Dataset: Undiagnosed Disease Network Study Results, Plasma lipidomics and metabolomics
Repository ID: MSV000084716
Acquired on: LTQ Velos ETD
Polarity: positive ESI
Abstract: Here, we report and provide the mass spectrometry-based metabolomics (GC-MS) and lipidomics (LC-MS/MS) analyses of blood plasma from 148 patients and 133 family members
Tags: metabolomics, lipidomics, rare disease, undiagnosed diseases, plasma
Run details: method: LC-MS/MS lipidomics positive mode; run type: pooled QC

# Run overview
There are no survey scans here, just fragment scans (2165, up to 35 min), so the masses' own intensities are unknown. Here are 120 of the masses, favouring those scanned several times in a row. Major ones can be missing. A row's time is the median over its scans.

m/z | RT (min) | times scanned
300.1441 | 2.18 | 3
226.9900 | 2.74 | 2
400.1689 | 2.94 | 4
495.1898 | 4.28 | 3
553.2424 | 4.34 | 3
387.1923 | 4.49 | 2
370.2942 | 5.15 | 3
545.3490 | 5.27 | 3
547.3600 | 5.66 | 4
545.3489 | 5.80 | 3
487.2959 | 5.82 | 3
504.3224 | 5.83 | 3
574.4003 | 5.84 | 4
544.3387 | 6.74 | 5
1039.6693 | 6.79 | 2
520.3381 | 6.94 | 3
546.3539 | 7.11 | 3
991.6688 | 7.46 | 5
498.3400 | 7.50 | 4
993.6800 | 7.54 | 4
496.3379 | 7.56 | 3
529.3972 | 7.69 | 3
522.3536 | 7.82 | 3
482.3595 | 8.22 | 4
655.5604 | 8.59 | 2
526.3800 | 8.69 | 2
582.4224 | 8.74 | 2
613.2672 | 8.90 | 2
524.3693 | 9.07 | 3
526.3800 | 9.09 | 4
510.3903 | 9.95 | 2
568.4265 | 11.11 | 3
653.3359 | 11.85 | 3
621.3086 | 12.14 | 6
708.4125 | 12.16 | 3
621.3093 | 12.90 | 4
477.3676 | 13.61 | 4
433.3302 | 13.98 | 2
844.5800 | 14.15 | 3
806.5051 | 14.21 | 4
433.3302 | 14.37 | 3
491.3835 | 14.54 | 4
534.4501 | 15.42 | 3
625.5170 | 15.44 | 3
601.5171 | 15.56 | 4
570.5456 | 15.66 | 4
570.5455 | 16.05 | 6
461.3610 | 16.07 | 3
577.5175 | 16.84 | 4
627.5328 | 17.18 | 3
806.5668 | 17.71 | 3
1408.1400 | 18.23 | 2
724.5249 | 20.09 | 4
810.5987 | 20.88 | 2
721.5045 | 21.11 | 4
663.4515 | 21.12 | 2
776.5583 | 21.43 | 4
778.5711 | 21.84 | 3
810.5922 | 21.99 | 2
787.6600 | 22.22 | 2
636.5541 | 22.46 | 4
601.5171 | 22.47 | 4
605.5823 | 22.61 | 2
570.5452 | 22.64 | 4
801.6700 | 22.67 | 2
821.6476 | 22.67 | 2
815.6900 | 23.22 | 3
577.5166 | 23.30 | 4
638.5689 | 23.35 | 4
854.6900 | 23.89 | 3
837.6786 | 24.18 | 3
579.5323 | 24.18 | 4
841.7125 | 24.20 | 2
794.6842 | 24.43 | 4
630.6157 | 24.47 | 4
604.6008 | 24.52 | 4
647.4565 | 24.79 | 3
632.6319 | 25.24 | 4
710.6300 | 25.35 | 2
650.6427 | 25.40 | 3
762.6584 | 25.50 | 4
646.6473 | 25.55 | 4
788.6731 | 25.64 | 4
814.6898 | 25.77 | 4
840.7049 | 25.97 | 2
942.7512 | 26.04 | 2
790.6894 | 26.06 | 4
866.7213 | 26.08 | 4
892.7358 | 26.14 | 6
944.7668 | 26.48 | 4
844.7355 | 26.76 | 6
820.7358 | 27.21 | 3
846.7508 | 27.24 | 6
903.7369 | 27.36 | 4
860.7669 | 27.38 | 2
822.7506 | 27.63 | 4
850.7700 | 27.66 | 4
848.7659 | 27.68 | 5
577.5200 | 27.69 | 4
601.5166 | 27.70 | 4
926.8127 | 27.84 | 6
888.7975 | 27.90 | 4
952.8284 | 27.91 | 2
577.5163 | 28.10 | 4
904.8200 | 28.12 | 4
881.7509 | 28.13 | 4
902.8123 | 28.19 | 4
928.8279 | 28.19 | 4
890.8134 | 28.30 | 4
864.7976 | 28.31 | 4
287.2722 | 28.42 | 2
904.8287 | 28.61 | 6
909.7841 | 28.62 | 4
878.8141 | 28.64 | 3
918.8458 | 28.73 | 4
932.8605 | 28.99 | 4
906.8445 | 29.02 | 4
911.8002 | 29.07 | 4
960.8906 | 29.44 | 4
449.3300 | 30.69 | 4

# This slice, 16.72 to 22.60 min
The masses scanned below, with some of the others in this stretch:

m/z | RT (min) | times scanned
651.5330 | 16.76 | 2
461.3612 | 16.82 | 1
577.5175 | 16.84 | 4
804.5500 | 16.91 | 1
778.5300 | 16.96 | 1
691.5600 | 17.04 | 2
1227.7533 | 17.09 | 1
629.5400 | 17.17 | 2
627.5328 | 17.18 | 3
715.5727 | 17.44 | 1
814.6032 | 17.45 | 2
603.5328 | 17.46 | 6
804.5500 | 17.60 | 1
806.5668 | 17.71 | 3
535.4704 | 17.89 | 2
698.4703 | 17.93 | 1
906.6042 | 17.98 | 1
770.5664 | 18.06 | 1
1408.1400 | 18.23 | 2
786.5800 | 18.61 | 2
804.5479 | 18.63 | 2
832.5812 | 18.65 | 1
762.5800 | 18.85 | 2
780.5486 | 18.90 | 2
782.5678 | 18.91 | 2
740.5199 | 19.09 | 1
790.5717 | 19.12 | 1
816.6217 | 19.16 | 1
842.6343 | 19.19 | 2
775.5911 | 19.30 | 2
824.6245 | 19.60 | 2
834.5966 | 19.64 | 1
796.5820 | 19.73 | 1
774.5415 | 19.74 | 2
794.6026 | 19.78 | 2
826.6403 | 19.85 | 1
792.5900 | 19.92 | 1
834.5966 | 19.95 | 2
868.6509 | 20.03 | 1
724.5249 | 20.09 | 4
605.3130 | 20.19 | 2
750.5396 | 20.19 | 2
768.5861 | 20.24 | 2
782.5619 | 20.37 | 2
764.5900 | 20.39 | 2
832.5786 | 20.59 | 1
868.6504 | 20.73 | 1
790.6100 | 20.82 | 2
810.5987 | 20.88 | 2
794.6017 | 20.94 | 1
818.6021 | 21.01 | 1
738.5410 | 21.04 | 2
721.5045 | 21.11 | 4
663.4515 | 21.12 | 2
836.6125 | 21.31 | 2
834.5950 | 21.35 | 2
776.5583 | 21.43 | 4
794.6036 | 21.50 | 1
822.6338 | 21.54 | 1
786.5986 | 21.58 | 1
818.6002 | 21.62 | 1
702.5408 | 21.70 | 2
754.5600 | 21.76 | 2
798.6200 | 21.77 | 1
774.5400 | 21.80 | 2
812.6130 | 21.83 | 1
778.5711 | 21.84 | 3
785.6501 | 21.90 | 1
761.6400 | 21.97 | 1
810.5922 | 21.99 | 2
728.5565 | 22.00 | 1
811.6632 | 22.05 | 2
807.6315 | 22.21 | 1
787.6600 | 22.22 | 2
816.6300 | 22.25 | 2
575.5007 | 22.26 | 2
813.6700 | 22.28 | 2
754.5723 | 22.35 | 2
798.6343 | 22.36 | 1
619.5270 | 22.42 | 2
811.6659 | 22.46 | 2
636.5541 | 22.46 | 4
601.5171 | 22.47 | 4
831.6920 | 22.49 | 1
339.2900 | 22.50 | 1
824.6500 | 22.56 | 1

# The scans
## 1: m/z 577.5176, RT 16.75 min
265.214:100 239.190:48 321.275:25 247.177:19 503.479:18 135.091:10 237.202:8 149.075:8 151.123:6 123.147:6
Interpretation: The ion is C37H69O4+. This scan alone may not settle the call.

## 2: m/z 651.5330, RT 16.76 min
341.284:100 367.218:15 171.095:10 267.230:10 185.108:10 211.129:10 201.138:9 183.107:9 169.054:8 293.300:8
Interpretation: Ion C43H71O4+, likely [M+H-H2O]+ of C43H72O5; structure open. This scan alone may not settle the call. Confidence 0.88.
Peak formulas, by exact mass:
- 341.284 C24H37O+

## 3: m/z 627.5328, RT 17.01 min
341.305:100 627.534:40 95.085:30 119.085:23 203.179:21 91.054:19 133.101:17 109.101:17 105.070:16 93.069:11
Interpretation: Ion formula probably C41H71O4+.
Peak formulas, by exact mass:
- 91.054 C7H7+
- 93.069 C7H9+
- 95.085 C7H11+
- 105.070 C8H9+
- 109.101 C8H13+
- 119.085 C9H11+
- 133.101 C10H13+
- 203.179 C15H23+
- 341.305 C21H41O3+
- 627.534 C41H71O4+ (precursor)

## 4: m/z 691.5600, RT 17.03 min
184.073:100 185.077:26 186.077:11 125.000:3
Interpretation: Reads as inorganic or metal-containing ion. This scan alone may not settle the call. Confidence 0.67.

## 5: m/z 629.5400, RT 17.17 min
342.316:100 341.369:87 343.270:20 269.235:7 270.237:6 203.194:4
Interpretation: Ion formula probably C41H71O4+. What was isolated is the M+2 isotope of that ion.

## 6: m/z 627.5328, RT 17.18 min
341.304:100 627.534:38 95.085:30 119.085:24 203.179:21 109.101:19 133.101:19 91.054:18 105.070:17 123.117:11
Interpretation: Ion formula probably C41H71O4+.
Peak formulas, by exact mass:
- 91.054 C7H7+
- 95.085 C7H11+
- 105.070 C8H9+
- 109.101 C8H13+
- 119.085 C9H11+
- 123.117 C9H15+
- 133.101 C10H13+
- 203.179 C15H23+
- 341.304 C21H41O3+
- 627.534 C41H71O4+ (precursor)

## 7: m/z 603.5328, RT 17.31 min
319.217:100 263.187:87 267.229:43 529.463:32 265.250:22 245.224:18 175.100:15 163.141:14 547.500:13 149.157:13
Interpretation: Ion formula probably C39H71O4+. This scan alone may not settle the call.

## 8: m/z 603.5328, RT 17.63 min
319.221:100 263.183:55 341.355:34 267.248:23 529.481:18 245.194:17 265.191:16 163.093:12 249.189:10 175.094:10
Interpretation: The ion is C39H71O4+. This scan alone may not settle the call. Much of the strong signal is not assigned to this ion.

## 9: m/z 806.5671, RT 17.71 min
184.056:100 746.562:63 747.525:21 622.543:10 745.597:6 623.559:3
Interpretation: Ion formula probably C46H81NO8P+.

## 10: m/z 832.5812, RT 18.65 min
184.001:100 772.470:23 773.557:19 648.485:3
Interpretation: Ion C48H83NO8P+, likely [M+H]+ of C48H82NO8P; structure open. This scan alone may not settle the call. Confidence 0.80.
Peak formulas, by exact mass:
- 184.001 C3H7NO6P+

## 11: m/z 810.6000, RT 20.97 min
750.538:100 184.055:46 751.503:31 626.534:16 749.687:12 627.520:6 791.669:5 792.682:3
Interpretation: Ion formula probably C46H85NO8P+. This scan alone may not settle the call.

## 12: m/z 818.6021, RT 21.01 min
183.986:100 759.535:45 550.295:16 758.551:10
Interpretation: Ion formula probably C48H85NO7P+. This scan alone may not settle the call.

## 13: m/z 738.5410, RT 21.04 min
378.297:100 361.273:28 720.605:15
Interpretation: The ion is C42H77NO7P+. This scan alone may not settle the call.

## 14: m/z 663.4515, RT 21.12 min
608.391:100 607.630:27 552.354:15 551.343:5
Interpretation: The ion is C42H64O4P+. This scan alone may not settle the call. Much of the strong signal is not assigned to this ion.

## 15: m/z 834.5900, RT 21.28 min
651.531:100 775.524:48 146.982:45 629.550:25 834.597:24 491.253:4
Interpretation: Ion formula probably C46H86NNaO8P+. Confidence 0.59. Class: Glycerophospholipids.
Peak formulas, by exact mass:
- 146.982 C2H5NaO4P+
- 775.524 C43H77NaO8P+ loss of C3H9N
- 834.597 C46H86NNaO8P+ (precursor)

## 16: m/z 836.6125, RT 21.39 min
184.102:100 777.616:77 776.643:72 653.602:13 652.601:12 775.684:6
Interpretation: Ion formula probably C48H87NO8P+. This scan alone may not settle the call.

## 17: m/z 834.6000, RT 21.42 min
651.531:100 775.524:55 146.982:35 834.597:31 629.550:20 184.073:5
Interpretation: Ion formula probably C46H86NNaO8P+. Confidence 0.59.
Peak formulas, by exact mass:
- 146.982 C2H5NaO4P+
- 629.550 C41H73O4+
- 775.524 C43H77NaO8P+ loss of C3H9N
- 834.597 C46H86NNaO8P+ (precursor)

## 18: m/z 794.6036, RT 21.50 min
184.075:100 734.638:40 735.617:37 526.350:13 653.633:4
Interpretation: Ion formula probably C46H85NO7P+. Confidence 0.70.
Peak formulas, by exact mass:
- 184.075 C12H10NO+

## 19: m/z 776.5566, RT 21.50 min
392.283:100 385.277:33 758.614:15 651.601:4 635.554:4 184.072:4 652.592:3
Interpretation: Ion formula probably C45H79NO7P+. Confidence 0.73.
Peak formulas, by exact mass:
- 385.277 C28H35N+•

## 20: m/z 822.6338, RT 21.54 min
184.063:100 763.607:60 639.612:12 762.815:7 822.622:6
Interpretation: Ion formula probably C48H89NO7P+. This scan alone may not settle the call.

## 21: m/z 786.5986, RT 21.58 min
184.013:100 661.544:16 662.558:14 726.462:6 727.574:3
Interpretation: Ion formula probably C44H85NO8P+. This scan alone may not settle the call. Confidence 0.80.

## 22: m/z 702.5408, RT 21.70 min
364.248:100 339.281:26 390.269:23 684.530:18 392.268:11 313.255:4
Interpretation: The ion is C39H77NO7P+. This scan alone may not settle the call. Confidence 0.97.
Peak formulas, by exact mass:
- 364.248 C21H34NO4+
- 684.530 C39H75NO6P+ loss of H2O

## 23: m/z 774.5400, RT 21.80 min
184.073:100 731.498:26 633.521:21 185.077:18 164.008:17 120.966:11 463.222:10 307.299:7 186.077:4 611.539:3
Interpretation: Ion formula probably C43H78NNaO7P+. Confidence 0.72. Class: Glycerophospholipids. This scan alone may not settle the call.
Peak formulas, by exact mass:
- 164.008 C2H8NNaO4P+
- 307.299 C21H39O+
- 463.222 C23H37NaO6P+
- 731.498 C41H73NaO7P+ loss of C2H5N

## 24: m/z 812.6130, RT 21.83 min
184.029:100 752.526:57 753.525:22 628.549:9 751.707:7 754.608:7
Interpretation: The ion is C46H87NO8P+. Confidence 0.96. Class: Glycerophospholipids. This scan alone may not settle the call.
Peak formulas, by exact mass:
- 184.029 C8H9O3P+•
- 754.608 C44H85NO6P+ loss of C2H2O2

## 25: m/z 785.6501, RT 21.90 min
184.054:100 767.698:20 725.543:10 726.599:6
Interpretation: Ion formula probably C45H90N2O6P+. This scan alone may not settle the call.

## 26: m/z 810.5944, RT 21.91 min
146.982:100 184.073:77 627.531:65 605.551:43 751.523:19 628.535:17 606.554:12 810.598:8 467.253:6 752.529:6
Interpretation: The ion is C44H86NNaO8P+. This scan alone may not settle the call. Confidence 0.92.
Peak formulas, by exact mass:
- 146.982 C2H5NaO4P+
- 467.253 C23H41NaO6P+
- 605.551 C39H73O4+
- 751.523 C41H77NaO8P+ loss of C3H9N
- 810.598 C44H86NNaO8P+ (precursor)

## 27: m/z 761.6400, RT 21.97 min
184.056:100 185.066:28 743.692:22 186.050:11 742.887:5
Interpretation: Ion formula probably C43H88N2O6P+. What was isolated is the M+2 isotope of that ion.

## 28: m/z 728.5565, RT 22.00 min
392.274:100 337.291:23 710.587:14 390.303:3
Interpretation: Ion formula probably C41H79NO7P+.

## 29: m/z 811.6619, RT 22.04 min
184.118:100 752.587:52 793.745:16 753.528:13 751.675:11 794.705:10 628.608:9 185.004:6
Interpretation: Ion formula probably C47H92N2O6P+. This scan alone may not settle the call. Much of the strong signal is not assigned to this ion.

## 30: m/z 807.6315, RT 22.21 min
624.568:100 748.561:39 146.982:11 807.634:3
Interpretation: A weak lead: SM 40:2;O2, C45H89N2O6P, [M+Na]+. Confidence 0.51.
Peak formulas, by exact mass:
- 146.982 C2H5NaO4P+
- 748.561 C42H80NNaO6P+ loss of C3H9N
- 807.634 C45H89N2NaO6P+ (precursor)

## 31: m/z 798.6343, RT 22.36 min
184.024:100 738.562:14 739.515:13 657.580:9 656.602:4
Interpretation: Ion formula probably C46H89NO7P+. This scan alone may not settle the call.

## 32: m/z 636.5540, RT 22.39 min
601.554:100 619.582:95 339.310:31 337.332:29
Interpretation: Ion formula probably C39H74NO5+. This scan alone may not settle the call. Much of the strong signal is not assigned to this ion.

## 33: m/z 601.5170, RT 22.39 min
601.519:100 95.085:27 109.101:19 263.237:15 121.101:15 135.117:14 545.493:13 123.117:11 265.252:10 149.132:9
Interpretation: Ion formula probably C39H69O4+. Confidence 0.85.
Peak formulas, by exact mass:
- 95.085 C7H11+
- 109.101 C8H13+
- 121.101 C9H13+
- 123.117 C9H15+
- 135.117 C10H15+
- 149.132 C11H17+
- 263.237 C18H31O+
- 265.252 C18H33O+
- 545.493 C36H65O3+ loss of C3H4O
- 601.519 C39H69O4+ (precursor)

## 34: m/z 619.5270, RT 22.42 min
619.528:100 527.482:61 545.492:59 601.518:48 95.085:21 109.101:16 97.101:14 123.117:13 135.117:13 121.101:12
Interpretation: Ion C39H71O5+, likely [M+H]+ of C39H70O5; structure open. Confidence 0.85.
Peak formulas, by exact mass:
- 95.085 C7H11+
- 97.101 C7H13+
- 109.101 C8H13+
- 121.101 C9H13+
- 123.117 C9H15+
- 135.117 C10H15+
- 527.482 C36H63O2+ loss of C3H8O3
- 545.492 C36H65O3+ loss of C3H6O2
- 601.518 C39H69O4+ loss of H2O
- 619.528 C39H71O5+ (precursor)

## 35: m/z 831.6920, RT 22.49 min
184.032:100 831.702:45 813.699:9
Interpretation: Ion formula probably C47H96N2O7P+. This scan alone may not settle the call.

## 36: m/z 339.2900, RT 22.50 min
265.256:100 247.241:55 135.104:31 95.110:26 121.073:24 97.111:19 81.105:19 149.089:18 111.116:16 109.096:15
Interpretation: Ion formula probably C21H39O3+. This scan alone may not settle the call. Much of the strong signal is not assigned to this ion.

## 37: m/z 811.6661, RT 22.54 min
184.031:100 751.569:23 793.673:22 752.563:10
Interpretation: Ion formula probably C47H92N2O6P+. This scan alone may not settle the call. Confidence 0.69.

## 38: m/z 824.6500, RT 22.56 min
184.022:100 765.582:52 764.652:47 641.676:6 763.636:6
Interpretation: Ion formula probably C48H91NO7P+. This scan alone may not settle the call. Much of the strong signal is not assigned to this ion.

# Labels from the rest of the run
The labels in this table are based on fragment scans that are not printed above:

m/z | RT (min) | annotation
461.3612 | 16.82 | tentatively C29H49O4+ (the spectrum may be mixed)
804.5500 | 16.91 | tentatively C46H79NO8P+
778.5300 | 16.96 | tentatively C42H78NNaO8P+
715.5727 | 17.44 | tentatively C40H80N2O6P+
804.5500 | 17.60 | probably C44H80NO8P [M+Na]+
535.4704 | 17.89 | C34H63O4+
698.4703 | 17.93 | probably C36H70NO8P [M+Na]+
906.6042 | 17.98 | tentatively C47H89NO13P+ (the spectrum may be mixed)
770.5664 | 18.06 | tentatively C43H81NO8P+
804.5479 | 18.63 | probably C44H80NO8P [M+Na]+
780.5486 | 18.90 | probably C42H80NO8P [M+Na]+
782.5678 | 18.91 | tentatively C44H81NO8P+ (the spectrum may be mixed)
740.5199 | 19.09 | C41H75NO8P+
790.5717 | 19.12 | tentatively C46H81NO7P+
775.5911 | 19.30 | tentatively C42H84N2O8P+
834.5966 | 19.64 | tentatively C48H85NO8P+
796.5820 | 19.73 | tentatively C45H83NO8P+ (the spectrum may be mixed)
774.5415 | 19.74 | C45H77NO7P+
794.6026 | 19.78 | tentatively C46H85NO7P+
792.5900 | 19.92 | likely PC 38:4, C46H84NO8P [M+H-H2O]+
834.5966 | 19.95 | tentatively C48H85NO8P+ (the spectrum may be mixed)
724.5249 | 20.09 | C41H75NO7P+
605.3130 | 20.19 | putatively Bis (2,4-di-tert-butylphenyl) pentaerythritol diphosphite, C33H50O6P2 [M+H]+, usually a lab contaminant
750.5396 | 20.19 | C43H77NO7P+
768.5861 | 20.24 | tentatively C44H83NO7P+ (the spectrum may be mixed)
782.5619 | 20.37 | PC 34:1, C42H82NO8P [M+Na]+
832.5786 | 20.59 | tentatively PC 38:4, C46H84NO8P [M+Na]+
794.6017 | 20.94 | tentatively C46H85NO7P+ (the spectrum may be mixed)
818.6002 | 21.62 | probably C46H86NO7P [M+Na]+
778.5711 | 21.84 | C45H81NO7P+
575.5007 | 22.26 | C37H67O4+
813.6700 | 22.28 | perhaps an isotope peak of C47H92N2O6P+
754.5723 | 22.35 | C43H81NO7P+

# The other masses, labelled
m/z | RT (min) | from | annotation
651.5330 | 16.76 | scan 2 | probably C43H72O5 [M+H-H2O]+
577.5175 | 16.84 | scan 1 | probably C37H69O4+
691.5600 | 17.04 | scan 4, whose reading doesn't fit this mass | unassigned
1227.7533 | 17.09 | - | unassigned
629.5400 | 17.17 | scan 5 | perhaps an isotope peak of C41H71O4+
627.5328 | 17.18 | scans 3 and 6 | tentatively C41H71O4+
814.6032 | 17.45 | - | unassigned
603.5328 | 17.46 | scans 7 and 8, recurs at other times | tentatively C39H71O4+ (perhaps background, or a peak's tail)
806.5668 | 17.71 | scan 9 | tentatively C46H81NO8P+
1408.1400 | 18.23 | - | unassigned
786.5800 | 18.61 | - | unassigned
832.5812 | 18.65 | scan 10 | probably C48H82NO8P [M+H]+
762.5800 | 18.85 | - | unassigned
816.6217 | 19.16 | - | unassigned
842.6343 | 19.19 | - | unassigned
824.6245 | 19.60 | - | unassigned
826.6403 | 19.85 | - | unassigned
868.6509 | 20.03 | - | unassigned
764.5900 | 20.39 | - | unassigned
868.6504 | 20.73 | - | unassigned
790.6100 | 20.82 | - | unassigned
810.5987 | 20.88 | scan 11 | tentatively C46H85NO8P+
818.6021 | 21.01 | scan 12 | tentatively C48H85NO7P+
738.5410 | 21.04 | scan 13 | probably C42H77NO7P+
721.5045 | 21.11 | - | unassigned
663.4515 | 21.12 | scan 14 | probably C42H64O4P+ (the spectrum may be mixed)
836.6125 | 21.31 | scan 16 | tentatively C48H87NO8P+
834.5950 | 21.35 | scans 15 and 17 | tentatively C46H86NNaO8P+
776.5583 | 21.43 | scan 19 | tentatively C45H79NO7P+
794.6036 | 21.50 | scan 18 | tentatively C46H85NO7P+
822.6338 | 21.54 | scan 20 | tentatively C48H89NO7P+
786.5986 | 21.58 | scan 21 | tentatively C44H85NO8P+
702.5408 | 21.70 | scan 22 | probably C39H77NO7P+
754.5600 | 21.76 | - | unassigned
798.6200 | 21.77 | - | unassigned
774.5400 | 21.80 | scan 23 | tentatively C43H78NNaO7P+
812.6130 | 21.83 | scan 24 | probably C46H87NO8P+
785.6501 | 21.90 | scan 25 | tentatively C45H90N2O6P+
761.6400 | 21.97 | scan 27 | perhaps an isotope peak of C43H88N2O6P+
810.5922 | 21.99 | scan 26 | probably C44H86NNaO8P+
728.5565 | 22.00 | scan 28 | tentatively C41H79NO7P+
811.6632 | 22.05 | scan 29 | tentatively C47H92N2O6P+ (the spectrum may be mixed)
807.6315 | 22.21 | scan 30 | tentatively SM 40:2;O2, C45H89N2O6P [M+Na]+
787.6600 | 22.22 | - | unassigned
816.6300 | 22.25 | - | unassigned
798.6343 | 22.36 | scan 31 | tentatively C46H89NO7P+
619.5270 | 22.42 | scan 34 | probably C39H70O5 [M+H]+
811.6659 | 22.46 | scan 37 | tentatively C47H92N2O6P+
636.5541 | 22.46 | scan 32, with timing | probably [M+NH4]+ of the molecule that gives 619.5270 (C39H70O5)
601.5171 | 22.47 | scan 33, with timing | probably [M+H-H2O]+ of the molecule that gives 619.5270 (C39H70O5)
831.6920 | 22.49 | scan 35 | tentatively C47H96N2O7P+
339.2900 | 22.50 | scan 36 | tentatively C21H39O3+ (the spectrum may be mixed)
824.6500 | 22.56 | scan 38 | tentatively C48H91NO7P+ (the spectrum may be mixed)

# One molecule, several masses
- At 22.42 min, 3 masses probably come from one molecule, C39H70O5: 619.5270 [M+H]+, 636.5541 [M+NH4]+ and 601.5171 [M+H-H2O]+.